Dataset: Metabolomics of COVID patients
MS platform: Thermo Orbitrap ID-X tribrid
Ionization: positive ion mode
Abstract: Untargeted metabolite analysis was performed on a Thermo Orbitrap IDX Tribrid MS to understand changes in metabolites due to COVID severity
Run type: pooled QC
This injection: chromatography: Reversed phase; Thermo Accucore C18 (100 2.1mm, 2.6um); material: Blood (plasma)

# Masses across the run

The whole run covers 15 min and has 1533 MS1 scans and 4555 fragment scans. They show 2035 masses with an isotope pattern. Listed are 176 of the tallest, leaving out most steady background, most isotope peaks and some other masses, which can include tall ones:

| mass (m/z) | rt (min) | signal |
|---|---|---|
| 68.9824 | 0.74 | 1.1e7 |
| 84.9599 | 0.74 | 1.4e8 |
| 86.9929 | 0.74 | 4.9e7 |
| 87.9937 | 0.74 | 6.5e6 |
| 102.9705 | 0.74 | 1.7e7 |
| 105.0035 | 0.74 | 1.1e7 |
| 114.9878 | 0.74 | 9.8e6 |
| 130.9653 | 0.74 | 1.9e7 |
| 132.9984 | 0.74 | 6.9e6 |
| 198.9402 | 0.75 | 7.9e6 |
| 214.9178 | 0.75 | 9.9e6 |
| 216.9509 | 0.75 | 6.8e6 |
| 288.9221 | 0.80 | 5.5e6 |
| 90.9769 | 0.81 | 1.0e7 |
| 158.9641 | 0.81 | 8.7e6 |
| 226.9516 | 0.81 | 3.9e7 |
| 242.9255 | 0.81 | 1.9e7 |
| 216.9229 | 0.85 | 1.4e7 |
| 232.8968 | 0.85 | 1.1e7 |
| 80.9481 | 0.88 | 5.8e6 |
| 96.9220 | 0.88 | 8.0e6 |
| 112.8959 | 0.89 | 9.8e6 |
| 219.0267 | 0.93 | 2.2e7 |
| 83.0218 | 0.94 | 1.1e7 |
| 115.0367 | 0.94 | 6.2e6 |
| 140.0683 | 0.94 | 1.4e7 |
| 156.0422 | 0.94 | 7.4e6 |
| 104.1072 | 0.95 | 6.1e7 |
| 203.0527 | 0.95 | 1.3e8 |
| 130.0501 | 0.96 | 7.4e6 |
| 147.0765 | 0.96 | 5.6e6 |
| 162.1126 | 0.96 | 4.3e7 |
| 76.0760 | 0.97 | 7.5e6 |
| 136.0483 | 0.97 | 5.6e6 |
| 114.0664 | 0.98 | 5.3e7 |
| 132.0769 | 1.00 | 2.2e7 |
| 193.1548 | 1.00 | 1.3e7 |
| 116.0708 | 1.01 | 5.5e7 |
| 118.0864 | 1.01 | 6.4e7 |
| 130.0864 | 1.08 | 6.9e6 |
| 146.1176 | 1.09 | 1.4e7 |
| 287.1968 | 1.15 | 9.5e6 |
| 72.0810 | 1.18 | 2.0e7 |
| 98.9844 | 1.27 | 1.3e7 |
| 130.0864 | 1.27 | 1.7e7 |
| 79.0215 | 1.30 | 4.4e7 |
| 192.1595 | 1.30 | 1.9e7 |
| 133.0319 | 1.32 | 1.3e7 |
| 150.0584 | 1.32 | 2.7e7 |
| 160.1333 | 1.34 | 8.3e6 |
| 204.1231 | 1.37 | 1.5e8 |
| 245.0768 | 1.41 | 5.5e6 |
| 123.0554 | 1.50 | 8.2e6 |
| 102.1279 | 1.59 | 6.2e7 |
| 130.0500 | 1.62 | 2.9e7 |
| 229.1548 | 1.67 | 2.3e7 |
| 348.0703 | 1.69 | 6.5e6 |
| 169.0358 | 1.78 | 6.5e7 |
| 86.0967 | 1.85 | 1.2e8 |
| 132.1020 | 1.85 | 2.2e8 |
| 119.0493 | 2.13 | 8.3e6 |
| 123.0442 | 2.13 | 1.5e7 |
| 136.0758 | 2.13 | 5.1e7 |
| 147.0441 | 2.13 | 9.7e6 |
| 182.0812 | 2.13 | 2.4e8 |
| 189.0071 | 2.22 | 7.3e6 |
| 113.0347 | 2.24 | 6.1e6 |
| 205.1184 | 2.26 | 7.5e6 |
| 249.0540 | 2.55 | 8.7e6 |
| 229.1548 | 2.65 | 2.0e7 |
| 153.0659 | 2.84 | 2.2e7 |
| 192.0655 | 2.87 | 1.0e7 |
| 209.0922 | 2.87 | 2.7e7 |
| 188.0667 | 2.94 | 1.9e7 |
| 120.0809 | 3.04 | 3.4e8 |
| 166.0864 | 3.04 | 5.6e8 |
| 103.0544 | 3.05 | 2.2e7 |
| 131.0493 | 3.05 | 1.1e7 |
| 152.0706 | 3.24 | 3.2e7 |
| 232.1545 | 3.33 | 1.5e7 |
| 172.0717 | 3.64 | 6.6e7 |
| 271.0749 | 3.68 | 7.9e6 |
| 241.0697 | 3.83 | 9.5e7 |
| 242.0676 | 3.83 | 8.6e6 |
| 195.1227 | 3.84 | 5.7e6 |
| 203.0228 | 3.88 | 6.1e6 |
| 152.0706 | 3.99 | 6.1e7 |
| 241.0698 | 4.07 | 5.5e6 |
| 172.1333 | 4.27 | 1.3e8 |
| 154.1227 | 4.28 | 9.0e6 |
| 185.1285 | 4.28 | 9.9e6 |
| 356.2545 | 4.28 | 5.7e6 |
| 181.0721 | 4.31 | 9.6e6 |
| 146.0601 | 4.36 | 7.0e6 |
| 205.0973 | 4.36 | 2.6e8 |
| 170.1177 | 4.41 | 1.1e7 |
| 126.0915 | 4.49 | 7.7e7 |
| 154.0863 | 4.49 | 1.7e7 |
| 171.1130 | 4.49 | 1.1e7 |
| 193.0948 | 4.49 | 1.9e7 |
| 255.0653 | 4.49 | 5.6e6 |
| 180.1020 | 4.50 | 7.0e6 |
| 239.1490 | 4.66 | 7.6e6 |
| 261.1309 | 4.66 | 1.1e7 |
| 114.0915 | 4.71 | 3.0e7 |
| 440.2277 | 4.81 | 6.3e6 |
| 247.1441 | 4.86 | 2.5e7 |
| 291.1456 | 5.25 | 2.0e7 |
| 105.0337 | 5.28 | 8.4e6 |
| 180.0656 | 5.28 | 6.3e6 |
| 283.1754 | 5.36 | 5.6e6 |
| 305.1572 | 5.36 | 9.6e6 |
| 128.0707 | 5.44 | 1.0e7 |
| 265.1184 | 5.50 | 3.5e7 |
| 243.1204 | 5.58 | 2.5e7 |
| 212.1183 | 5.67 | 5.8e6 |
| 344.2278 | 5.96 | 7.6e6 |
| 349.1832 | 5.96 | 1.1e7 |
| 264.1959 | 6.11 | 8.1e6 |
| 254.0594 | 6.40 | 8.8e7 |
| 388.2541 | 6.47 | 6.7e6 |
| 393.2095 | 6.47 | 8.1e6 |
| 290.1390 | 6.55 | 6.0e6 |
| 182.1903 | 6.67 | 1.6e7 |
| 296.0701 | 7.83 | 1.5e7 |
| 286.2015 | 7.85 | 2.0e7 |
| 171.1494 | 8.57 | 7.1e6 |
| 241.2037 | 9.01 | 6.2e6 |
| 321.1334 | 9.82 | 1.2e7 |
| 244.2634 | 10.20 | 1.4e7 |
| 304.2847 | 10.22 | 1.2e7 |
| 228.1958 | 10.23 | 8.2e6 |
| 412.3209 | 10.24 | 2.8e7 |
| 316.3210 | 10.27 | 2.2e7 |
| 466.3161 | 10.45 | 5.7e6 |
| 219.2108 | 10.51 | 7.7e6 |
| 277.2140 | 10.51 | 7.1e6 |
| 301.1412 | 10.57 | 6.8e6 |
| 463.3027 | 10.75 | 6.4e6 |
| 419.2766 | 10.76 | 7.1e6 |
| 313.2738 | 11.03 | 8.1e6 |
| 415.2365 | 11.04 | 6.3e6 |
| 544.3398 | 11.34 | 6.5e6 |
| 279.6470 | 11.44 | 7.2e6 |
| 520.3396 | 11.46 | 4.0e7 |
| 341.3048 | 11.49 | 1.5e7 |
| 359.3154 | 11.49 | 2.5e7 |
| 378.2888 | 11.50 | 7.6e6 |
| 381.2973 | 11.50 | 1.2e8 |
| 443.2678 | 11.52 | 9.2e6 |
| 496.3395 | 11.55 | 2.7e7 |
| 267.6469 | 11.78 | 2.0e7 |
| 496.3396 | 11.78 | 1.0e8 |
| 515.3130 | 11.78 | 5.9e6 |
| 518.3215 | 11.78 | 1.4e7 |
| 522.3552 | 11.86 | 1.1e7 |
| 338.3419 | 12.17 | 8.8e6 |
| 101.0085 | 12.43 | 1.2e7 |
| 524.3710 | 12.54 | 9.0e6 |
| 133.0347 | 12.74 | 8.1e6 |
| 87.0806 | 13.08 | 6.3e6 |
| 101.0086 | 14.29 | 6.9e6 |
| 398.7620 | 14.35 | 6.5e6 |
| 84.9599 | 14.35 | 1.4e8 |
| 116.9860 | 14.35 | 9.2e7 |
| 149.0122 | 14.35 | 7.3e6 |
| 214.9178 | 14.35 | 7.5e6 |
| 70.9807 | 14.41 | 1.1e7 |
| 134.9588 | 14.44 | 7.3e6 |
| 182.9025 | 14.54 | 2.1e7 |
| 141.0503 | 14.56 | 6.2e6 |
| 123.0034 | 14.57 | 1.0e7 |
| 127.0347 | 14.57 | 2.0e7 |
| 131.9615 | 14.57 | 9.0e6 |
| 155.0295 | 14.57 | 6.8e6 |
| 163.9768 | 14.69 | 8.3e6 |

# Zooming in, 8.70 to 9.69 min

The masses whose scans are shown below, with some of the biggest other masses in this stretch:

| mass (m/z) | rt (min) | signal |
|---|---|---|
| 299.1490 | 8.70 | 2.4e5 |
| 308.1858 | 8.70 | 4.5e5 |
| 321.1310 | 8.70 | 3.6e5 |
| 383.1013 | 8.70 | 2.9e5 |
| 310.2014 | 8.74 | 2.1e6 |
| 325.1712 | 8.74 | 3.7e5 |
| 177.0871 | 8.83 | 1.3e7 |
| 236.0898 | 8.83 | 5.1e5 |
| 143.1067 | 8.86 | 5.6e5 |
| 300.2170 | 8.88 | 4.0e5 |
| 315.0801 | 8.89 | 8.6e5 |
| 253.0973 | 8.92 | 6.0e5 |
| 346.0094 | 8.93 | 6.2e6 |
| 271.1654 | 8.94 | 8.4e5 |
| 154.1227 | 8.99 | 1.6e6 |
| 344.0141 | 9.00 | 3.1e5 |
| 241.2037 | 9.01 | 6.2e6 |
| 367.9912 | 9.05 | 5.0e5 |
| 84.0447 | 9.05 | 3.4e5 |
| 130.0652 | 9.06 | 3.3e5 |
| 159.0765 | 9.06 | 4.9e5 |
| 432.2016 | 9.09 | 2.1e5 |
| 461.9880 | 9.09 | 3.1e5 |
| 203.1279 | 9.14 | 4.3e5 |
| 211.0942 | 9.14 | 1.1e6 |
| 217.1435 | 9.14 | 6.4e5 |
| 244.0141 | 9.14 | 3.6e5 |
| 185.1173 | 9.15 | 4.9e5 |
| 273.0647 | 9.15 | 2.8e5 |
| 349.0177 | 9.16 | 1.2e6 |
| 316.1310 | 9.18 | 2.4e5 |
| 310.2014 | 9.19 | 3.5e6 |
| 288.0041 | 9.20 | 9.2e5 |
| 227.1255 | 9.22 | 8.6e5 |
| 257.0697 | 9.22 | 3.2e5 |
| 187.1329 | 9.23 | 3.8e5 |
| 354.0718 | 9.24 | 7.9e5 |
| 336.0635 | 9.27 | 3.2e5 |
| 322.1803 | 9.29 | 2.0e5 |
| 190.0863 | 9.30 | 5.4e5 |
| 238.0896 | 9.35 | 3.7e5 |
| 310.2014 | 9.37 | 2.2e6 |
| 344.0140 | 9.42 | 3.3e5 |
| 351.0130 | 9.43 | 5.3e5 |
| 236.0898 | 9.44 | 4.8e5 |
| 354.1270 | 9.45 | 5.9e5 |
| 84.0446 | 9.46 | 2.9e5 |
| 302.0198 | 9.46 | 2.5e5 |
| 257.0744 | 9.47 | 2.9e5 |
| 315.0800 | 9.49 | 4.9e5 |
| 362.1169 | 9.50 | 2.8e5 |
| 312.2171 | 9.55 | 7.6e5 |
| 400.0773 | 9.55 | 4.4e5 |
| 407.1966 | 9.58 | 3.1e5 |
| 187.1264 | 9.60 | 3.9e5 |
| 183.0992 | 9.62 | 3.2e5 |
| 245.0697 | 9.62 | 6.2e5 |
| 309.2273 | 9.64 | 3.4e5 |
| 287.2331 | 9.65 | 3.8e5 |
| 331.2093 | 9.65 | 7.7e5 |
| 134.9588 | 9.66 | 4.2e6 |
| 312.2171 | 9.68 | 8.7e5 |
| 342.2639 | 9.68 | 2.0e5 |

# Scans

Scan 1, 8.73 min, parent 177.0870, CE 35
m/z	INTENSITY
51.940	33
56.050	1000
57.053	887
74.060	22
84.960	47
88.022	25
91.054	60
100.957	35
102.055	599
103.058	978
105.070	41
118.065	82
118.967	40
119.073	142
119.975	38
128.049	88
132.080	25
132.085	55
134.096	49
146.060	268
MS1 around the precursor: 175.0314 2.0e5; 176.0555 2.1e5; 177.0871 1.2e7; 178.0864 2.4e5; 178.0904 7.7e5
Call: [M+H]+ of C6H12N2O4, probably Ethylenediaminediacetic acid, O=C(O)CNCCNCC(=O)O. Some main peaks are unassigned, so the spectrum may be mixed.

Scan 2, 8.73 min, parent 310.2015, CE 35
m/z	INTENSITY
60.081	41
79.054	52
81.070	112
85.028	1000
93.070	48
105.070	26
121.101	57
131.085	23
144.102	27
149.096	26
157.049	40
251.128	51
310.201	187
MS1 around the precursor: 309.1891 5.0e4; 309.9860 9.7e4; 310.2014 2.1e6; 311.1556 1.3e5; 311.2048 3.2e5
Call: CAR 10:3, C17H27NO4, [M+H]+; acylcarnitine by its class-specific fragments. The chain is known only by its carbons and double bonds.
Peak formulas, by exact mass: 310.201 C17H28NO4+ precursor; 251.128 C14H19O4+ loss of C3H9N; 157.049 C7H9O4+ loss of C10H19N; 121.101 C9H13+ loss of C8H15NO4; 93.070 C7H9+; 85.028 C4H5O2+; 81.070 C6H9+; 79.054 C6H7+; 60.081 C3H10N+

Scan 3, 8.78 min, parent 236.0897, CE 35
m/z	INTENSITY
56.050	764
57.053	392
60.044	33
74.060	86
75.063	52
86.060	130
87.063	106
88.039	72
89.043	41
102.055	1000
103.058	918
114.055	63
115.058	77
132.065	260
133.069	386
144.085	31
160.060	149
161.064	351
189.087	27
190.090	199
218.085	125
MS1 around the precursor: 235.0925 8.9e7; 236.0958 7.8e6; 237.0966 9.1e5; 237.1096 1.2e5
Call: Low-mass fragments fit 160.060 C6H10NO4+, 132.065 C5H10NO3+, 114.055 C5H8NO2+, 102.055 C4H8NO2+, 88.039 C3H6NO2+, 86.060 C4H8NO+, 74.060 C3H8NO+, 56.050 C3H6N+. Formula: undetermined. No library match. The spectrum may be mixed.

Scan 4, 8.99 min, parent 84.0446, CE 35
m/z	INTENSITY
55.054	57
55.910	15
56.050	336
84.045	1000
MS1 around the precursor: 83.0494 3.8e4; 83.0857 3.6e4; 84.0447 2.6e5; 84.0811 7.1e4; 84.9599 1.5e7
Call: C4H6NO+; most likely C4H5NO as [M+H]+. No structure assigned. This scan alone may not settle the call.
Peak formulas, by exact mass: 84.045 C4H6NO+ precursor; 56.050 C3H6N+ loss of CO

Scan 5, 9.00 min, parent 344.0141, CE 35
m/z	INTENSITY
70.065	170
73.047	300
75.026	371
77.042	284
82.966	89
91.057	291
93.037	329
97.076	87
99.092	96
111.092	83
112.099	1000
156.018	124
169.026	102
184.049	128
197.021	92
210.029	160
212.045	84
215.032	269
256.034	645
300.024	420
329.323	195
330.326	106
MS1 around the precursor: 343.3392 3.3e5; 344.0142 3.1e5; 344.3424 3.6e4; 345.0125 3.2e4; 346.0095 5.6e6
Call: Precursor loses CO2 to 300.024. Low-mass fragments fit 111.092 C6H11N2+, 99.092 C5H11N2+, 97.076 C5H9N2+, 70.065 C4H8N+. Formula: undetermined. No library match. The spectrum may be mixed.

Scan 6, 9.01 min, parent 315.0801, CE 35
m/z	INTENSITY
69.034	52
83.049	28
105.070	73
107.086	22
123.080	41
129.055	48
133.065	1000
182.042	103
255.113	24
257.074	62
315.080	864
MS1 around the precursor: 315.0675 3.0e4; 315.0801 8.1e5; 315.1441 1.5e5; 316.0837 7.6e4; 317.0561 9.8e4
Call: [M+Na]+ of C10H16N2O8; probably EDTA, O=C(O)CN(CCN(CC(=O)O)CC(=O)O)CC(=O)O or a near isomer. Likely class: Carboxylic acids and derivatives.
Structure candidates for C10H16N2O8 [M+Na]+, most likely first: 0.41 EDTA, O=C(O)CN(CCN(CC(=O)O)CC(=O)O)CC(=O)O; 0.05 O=CC(O)N(CCN(CC(=O)O)CC(=O)O)CC(=O)O; 0.03 C=COON(CCN(CC(=O)O)CC(=O)O)OOC=C; 0.03 C=C(OO)N(CCN(CC(=O)O)CC(=O)O)C(=C)OO; 0.48 not listed
Peak formulas, by exact mass: 315.080 C10H16N2NaO8+ precursor; 257.074 C8H14N2NaO6+ loss of C2H2O2; 182.042 C6H9NNaO4+ loss of C4H7NO4; 133.065 C9H9O+; 129.055 C6H9O3+ loss of C4H7N2NaO5; 123.080 C8H11O+ loss of C2H5N2NaO7; 105.070 C8H9+; 69.034 C4H5O+

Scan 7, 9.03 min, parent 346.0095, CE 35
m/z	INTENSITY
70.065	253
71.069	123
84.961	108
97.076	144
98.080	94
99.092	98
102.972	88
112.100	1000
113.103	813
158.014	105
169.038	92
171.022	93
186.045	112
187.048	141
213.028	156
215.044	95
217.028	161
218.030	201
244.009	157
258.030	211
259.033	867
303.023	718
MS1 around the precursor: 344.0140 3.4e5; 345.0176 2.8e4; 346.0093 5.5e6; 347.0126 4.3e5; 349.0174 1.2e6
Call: Low-mass fragments fit 99.092 C5H11N2+, 97.076 C5H9N2+, 70.065 C4H8N+. Formula: undetermined. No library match.

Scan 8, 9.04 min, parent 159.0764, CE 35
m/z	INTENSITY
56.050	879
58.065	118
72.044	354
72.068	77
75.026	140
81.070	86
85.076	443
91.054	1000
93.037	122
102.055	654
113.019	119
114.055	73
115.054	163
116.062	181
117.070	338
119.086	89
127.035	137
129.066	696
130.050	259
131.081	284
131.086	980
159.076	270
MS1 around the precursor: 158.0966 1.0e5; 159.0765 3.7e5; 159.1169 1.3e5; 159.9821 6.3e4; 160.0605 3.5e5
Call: Tentative composition C6H11N2O3+.
Peak formulas, by exact mass: 159.076 C6H11N2O3+ precursor; 131.081 C5H11N2O2+ loss of CO; 130.050 C5H8NO3+ loss of CH3N; 129.066 C5H9N2O2+ loss of CH2O; 114.055 C5H8NO2+ loss of CH3NO; 102.055 C4H8NO2+ loss of C2H3NO; 85.076 C4H9N2+ loss of C2H2O3; 72.044 C3H6NO+ loss of C3H5NO2; 58.065 C3H8N+ loss of C3H3NO3; 56.050 C3H6N+ loss of C3H5NO3

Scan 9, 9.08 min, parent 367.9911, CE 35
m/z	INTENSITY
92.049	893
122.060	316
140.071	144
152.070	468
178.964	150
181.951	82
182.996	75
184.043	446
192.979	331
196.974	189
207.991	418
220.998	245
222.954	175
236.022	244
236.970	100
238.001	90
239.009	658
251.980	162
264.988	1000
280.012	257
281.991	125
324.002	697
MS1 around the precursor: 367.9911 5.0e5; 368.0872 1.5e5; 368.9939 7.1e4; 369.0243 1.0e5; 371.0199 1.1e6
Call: Likely iron adduct ion: FeC9H14NO11+.

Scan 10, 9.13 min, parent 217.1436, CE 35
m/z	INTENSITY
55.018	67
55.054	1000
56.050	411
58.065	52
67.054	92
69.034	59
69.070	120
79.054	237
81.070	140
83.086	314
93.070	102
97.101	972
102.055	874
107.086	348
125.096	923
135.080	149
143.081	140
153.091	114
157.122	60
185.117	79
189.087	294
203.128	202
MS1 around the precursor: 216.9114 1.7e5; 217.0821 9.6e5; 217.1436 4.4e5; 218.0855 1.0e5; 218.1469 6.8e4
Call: C11H21O4+; most likely C11H20O4 as [M+H]+. No structure assigned. The spectrum may be mixed.
Structure candidates for C11H20O4 [M+H]+, most likely first: 0.16 Dimethyl azelate, COC(=O)CCCCCCCC(=O)OC; 0.07 azelaic acid monoethyl ester, CCOC(=O)CCCCCCCC(=O)O; 0.06 10-Methoxy-10-oxodecanoic acid, COC(=O)CCCCCCCCC(=O)O; 0.71 not listed
Peak formulas, by exact mass: 203.128 C10H19O4+ loss of CH2; 185.117 C10H17O3+ loss of CH4O; 157.122 C9H17O2+ loss of C2H4O2; 153.091 C9H13O2+; 135.080 C9H11O+; 125.096 C8H13O+ loss of C3H8O3; 107.086 C8H11+; 97.101 C7H13+ loss of C4H8O4; 93.070 C7H9+; 83.086 C6H11+ loss of C5H10O4; 81.070 C6H9+ loss of C5H12O4; 79.054 C6H7+; 69.070 C5H9+ loss of C6H12O4; 69.034 C4H5O+ loss of C7H16O3; 67.054 C5H7+ loss of C6H14O4; 55.054 C4H7+ loss of C7H14O4; 55.018 C3H3O+ loss of C8H18O3

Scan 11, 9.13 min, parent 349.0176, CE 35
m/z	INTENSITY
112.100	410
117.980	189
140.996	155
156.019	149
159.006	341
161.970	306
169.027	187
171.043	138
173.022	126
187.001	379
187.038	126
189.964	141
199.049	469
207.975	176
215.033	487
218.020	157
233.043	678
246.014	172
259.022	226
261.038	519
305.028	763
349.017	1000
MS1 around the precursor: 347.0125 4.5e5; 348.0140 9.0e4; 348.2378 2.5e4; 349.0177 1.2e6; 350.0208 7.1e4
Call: Precursor loses CO2 to 305.028. Formula: undetermined. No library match.

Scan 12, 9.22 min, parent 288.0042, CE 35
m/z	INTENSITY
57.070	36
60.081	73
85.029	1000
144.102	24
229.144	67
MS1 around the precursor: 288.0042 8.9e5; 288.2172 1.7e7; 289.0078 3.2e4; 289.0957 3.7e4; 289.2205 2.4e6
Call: Low-mass fragments fit 85.029 C4H5O2+, 60.081 C3H10N+. Candidate ion formulas, none certain: C6H12NO8P2+ 0.30. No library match. The spectrum may be mixed.

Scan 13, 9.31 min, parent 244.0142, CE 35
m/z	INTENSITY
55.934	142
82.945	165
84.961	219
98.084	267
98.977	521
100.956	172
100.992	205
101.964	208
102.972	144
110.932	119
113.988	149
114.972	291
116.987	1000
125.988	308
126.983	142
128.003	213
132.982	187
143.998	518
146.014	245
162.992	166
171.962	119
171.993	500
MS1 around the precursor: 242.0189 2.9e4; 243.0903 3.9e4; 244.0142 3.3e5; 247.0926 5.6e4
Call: Likely iron adduct ion: FeC7H12N2O4+.

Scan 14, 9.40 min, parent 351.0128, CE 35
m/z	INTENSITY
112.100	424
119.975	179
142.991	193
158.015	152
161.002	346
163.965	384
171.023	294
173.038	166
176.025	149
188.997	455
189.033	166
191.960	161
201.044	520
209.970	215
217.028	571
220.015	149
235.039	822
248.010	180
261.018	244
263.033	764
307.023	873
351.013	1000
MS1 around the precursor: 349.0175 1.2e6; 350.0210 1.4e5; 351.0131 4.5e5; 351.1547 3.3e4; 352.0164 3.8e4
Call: Precursor loses CO2 to 307.023. Candidate ion formulas, none certain: C10H11N2O10S+ 0.49. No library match.

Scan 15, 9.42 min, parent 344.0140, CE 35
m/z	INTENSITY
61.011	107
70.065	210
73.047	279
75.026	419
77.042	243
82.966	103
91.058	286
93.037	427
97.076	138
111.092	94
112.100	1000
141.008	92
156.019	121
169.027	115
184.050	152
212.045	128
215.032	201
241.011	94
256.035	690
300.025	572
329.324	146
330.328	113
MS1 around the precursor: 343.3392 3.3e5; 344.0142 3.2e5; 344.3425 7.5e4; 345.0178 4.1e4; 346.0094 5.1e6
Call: Precursor loses CO2 to 300.025. Low-mass fragments fit 111.092 C6H11N2+, 97.076 C5H9N2+, 70.065 C4H8N+. Formula: undetermined. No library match. The spectrum may be mixed.

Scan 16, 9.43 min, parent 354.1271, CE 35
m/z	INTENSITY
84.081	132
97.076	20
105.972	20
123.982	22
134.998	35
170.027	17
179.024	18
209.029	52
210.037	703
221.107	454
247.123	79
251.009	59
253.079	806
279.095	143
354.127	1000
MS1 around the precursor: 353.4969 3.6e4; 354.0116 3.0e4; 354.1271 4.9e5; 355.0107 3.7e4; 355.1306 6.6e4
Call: C19H20N3O2S+; most likely C19H19N3O2S as [M+H]+. No structure assigned. Likely class: Benzothiazepines.
Structure candidates for C19H19N3O2S [M+H]+, most likely first: 0.20 O=C(O)CN1CCN(C2=Nc3ccccc3Sc3ccccc32)CC1 (in silico); 0.80 not listed
Peak formulas, by exact mass: 354.127 C19H20N3O2S+ precursor; 279.095 C17H15N2S+ loss of C2H5NO2; 253.079 C15H13N2S+ loss of C4H7NO2; 247.123 C17H15N2+ loss of C2H5NO2S; 221.107 C15H13N2+ loss of C4H7NO2S; 210.037 C13H8NS+ loss of C6H12N2O2; 84.081 C5H10N+

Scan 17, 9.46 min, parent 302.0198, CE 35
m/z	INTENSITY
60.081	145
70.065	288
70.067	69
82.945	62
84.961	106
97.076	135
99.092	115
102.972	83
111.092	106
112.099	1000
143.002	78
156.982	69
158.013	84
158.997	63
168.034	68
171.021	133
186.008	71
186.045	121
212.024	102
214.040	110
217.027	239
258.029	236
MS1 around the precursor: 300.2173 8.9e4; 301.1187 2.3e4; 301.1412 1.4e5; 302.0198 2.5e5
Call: Likely iron adduct ion: FeC9H14N2O6+. This scan alone may not settle the call.

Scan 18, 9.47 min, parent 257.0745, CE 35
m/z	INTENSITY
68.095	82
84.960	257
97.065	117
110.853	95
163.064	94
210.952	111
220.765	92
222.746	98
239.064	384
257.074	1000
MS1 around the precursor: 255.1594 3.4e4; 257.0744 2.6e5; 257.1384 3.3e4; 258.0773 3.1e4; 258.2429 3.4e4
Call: Ion formula C8H14N2NaO6+; adduct and structure open. Possibly formed in the source.

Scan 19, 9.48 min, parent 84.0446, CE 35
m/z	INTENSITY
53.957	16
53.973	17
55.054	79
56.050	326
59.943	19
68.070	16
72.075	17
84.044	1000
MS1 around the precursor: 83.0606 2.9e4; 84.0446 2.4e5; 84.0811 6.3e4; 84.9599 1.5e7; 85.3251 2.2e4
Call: C4H6NO+; most likely C4H5NO as [M+H]+. No structure assigned. This scan alone may not settle the call.
Peak formulas, by exact mass: 84.044 C4H6NO+ precursor; 56.050 C3H6N+ loss of CO

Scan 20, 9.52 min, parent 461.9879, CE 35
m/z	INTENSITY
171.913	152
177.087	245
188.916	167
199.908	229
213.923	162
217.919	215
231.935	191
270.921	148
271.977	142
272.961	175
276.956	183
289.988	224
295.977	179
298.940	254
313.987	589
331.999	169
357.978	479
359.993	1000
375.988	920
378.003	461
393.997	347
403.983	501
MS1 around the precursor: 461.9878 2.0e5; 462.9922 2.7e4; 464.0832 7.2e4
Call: Likely inorganic or metal-containing ion.

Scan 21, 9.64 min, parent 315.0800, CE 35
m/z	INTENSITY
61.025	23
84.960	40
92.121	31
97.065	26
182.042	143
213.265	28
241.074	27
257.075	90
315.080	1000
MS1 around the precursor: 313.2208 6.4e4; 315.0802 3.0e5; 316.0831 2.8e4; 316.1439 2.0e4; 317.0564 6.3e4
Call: Tentatively EDTA, O=C(O)CN(CCN(CC(=O)O)CC(=O)O)CC(=O)O (C10H16N2O8, [M+Na]+). Likely class: Carboxylic acids and derivatives.
Structure candidates for C10H16N2O8 [M+Na]+, most likely first: 0.62 EDTA, O=C(O)CN(CCN(CC(=O)O)CC(=O)O)CC(=O)O; 0.38 not listed
Peak formulas, by exact mass: 315.080 C10H16N2NaO8+ precursor; 257.075 C8H14N2NaO6+ loss of C2H2O2; 182.042 C6H9NNaO4+ loss of C4H7NO4; 97.065 C6H9O+

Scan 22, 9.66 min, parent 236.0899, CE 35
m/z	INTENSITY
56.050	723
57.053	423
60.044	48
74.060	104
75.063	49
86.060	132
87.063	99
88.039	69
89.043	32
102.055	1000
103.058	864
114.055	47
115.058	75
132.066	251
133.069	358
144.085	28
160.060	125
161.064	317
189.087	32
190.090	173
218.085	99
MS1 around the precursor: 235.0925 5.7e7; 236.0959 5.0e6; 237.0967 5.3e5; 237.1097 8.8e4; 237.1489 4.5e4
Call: Low-mass fragments fit 160.060 C6H10NO4+, 132.066 C5H10NO3+, 102.055 C4H8NO2+, 88.039 C3H6NO2+, 86.060 C4H8NO+, 74.060 C3H8NO+, 56.050 C3H6N+. Formula: undetermined. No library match. The spectrum may be mixed.

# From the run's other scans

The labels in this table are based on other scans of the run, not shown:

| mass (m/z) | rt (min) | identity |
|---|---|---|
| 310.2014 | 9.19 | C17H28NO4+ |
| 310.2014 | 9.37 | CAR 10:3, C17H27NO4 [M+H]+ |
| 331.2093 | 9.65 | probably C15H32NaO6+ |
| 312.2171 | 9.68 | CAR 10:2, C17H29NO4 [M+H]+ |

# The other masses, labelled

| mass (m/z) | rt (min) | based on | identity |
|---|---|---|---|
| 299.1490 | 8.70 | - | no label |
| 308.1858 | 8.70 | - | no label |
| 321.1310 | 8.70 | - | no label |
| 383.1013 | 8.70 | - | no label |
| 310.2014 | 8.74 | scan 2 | CAR 10:3, C17H27NO4 [M+H]+ |
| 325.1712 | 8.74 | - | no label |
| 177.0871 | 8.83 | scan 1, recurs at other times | likely Ethylenediaminediacetic acid, C6H12N2O4 [M+H]+ (the spectrum may be mixed) (perhaps background, or a peak's tail) |
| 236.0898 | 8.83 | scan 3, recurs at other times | no label (perhaps background, or a peak's tail) |
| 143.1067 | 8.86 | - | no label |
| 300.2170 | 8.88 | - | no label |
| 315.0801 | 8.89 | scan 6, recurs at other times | likely EDTA or an isomer, C10H16N2O8 [M+Na]+, usually a lab contaminant (perhaps background, or a peak's tail) |
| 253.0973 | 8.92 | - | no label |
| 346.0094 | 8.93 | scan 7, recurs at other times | no label (perhaps background, or a peak's tail) |
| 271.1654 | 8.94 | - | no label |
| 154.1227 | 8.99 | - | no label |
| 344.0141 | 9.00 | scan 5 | no label |
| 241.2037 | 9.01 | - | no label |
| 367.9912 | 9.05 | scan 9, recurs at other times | probably an iron adduct ion (perhaps background, or a peak's tail) |
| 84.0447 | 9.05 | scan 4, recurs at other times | probably C4H5NO [M+H]+ (perhaps background, or a peak's tail) |
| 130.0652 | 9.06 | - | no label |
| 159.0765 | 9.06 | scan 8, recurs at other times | tentatively C6H11N2O3+ (perhaps background, or a peak's tail) |
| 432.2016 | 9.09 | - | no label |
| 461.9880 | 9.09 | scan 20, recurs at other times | probably an inorganic or metal-containing ion (perhaps background, or a peak's tail) |
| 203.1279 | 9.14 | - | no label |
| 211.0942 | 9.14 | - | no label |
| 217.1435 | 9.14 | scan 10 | probably C11H20O4 [M+H]+ (the spectrum may be mixed) |
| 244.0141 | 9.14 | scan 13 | probably an iron adduct ion |
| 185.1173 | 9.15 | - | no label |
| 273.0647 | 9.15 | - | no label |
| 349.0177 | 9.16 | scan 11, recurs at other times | no label (perhaps background, or a peak's tail) |
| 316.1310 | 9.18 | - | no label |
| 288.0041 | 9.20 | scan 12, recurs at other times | no label (perhaps background, or a peak's tail) |
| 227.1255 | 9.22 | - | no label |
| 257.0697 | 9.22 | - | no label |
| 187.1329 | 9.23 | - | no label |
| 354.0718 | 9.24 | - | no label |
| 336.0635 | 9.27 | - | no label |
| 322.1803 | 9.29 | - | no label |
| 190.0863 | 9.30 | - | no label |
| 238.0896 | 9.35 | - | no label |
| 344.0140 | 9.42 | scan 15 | no label |
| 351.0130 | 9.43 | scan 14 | no label |
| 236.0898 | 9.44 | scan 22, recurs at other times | no label (perhaps background, or a peak's tail) |
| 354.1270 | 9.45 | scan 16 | probably C19H19N3O2S [M+H]+ |
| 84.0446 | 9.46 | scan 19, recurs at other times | probably C4H5NO [M+H]+ (perhaps background, or a peak's tail) |
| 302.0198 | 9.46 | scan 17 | probably an iron adduct ion |
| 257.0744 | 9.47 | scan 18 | probably C8H14N2NaO6+ |
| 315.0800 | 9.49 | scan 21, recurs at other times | tentatively EDTA, C10H16N2O8 [M+Na]+, usually a lab contaminant (perhaps background, or a peak's tail) |
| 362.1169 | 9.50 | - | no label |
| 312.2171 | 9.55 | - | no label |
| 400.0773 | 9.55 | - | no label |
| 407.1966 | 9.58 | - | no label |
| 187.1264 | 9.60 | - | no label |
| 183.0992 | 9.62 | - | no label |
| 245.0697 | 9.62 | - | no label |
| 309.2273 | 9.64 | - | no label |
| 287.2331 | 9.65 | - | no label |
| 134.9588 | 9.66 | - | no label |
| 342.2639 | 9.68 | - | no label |